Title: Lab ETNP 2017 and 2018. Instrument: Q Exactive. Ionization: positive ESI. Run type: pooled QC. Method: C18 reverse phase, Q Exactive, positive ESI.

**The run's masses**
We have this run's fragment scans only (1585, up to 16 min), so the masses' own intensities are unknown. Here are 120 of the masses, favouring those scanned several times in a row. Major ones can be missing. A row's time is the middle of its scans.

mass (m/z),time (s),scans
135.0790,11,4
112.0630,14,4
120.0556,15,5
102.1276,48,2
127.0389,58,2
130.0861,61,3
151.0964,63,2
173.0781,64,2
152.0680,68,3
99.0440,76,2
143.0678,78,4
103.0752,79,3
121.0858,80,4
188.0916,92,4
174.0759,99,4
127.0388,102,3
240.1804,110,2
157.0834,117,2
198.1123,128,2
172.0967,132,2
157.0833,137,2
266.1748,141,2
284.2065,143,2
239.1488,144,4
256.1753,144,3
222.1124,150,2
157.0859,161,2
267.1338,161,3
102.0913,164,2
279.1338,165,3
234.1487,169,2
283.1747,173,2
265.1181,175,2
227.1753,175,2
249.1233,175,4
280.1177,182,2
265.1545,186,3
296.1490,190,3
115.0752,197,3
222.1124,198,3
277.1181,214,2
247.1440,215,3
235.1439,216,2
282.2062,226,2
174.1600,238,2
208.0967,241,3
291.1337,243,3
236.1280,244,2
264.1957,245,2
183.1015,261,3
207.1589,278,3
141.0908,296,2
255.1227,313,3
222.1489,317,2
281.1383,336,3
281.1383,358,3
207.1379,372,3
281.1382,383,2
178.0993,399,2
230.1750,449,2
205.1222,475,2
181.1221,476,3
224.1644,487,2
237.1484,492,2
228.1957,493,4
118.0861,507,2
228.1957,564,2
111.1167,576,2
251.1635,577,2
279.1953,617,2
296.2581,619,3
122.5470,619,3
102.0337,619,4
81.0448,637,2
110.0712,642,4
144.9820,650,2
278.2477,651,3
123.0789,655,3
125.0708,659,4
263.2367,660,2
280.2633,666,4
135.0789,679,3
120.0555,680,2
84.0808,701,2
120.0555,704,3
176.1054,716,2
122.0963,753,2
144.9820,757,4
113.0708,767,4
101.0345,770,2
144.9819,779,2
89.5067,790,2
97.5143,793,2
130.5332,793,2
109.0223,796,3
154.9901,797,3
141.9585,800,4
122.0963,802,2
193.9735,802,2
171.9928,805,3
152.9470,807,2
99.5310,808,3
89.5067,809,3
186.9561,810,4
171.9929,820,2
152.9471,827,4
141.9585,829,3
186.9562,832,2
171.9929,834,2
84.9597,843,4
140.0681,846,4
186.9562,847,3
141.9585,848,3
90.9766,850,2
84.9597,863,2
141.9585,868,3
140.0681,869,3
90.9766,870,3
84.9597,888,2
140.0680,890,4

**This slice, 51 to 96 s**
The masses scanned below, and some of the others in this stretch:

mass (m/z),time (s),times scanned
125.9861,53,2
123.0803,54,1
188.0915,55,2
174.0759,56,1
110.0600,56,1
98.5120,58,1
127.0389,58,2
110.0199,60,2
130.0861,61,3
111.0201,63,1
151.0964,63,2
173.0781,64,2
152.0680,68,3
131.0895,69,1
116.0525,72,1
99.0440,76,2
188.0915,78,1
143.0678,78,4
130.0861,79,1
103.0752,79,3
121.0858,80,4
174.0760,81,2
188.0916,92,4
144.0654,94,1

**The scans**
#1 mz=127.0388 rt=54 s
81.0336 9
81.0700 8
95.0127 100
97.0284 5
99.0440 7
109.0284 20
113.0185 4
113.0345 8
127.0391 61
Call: Best ion formula, uncertain: C6H7O3+. May be an in-source fragment.
Fragment ions: 127.0391 C6H7O3+ precursor; 109.0284 C6H5O2+ (H2O lost); 99.0440 C5H7O2+ (CO lost); 97.0284 C5H5O2+ (CH2O lost); 95.0127 C5H3O2+ (CH4O lost); 81.0336 C5H5O+ (CH2O2 lost)

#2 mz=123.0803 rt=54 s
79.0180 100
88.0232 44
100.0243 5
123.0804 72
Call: Likely formula C8H10O ([M+H]+, ion C8H11O+). This scan alone may not settle the call.
Fragment ions: 123.0804 C8H11O+ precursor; 79.0180 C5H3O+ (C3H8 lost)

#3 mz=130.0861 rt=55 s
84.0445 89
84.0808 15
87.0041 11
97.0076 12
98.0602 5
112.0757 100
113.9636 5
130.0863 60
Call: Likely formula C6H11NO2 ([M+H]+, ion C6H12NO2+).
Fragment ions: 130.0863 C6H12NO2+ precursor; 112.0757 C6H10NO+ (H2O lost); 98.0602 C5H8NO+ (CH4O lost); 84.0808 C5H10N+ (CH2O2 lost); 84.0445 C4H6NO+ (C2H6O lost)

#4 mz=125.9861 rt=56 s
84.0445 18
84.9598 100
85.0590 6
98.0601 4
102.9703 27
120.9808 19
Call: Reads as calcium adduct ion (CaC3H4NO2+).

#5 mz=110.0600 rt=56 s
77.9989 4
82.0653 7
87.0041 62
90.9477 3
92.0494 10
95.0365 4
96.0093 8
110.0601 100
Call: Likely formula C6H7NO ([M+H]+, ion C6H8NO+).

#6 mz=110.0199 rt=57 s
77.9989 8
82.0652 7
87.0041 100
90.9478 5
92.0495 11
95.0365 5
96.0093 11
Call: Likely inorganic or metal-containing ion. This scan alone may not settle the call.

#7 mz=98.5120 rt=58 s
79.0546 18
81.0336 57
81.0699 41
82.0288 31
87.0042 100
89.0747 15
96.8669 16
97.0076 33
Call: Not annotated.

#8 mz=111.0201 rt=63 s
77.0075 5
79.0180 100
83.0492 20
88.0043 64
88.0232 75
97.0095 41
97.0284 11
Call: No confident match or formula.

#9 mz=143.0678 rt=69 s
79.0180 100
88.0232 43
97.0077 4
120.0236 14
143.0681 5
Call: Composition C5H12NaO3+; not identified further. This ion alone may not settle the call. Much of the strong signal is not assigned to this ion.

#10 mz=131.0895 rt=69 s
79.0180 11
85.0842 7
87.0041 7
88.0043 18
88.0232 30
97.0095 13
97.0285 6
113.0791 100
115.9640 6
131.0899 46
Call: Composition C6H12NO2+; not identified further. The selected precursor is its M+1 isotope peak.

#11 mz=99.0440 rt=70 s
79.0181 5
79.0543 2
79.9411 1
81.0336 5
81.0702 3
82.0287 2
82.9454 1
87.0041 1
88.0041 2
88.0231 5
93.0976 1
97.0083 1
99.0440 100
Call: Likely formula C5H6O2 ([M+H]+, ion C5H7O2+).

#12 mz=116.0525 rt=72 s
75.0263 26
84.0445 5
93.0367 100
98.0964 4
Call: Reads as aluminium adduct ion (AlC3H9N2O+).

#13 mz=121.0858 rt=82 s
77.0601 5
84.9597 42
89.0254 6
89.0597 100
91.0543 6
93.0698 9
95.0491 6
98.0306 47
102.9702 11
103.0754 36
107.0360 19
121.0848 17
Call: Composition C5H13O3+; not identified further. This ion alone may not settle the call.
Fragment ions: 121.0848 C5H13O3+ precursor; 103.0754 C5H11O2+ (H2O lost); 89.0597 C4H9O2+ (CH4O lost); 77.0601 C3H9O2+ (C2H4O lost)

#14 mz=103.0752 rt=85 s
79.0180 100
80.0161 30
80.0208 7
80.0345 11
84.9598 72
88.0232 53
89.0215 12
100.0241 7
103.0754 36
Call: Best ion formula, uncertain: C5H11O2+. This ion alone may not settle the call. Much of the strong signal is not assigned to this ion.

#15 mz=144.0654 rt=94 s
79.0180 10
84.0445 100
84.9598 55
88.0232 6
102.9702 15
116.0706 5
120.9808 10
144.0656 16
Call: Composition C6H10NO3+; not identified further. This ion alone may not settle the call.
Fragment ions: 144.0656 C6H10NO3+ precursor; 79.0180 C5H3O+

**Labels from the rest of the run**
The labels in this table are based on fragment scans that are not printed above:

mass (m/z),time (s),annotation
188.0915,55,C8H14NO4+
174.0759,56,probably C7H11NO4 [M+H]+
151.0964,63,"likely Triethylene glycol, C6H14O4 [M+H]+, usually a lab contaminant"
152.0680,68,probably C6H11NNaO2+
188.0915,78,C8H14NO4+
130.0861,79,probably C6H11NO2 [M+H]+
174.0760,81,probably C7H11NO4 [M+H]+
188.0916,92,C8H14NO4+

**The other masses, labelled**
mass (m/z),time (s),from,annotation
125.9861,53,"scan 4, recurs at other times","probably a calcium adduct ion (perhaps background, or a peak's tail)"
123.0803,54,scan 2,probably C8H10O [M+H]+
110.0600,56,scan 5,probably C6H7NO [M+H]+
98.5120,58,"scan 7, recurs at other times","unlabelled (perhaps background, or a peak's tail)"
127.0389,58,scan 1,tentatively C6H7O3+
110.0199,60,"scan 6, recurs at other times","probably an inorganic or metal-containing ion (perhaps background, or a peak's tail)"
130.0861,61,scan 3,probably C6H11NO2 [M+H]+
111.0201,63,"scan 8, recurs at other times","unlabelled (perhaps background, or a peak's tail)"
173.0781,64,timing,"probably [M+Na]+ of the molecule that gives 151.0964 (likely Triethylene glycol), usually a lab contaminant"
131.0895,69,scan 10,perhaps an isotope peak of C6H12NO2+
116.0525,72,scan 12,probably an aluminium adduct ion
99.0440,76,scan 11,probably C5H6O2 [M+H]+
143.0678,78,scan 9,probably C5H12NaO3+ (the spectrum may be mixed)
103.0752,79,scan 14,tentatively C5H11O2+ (the spectrum may be mixed)
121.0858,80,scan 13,probably C5H13O3+
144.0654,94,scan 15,probably C6H10NO3+

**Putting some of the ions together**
- At 63 s, 2 masses probably come from one molecule, likely Triethylene glycol (C6H14O4), usually a lab contaminant: 151.0964 [M+H]+ and 173.0781 [M+Na]+.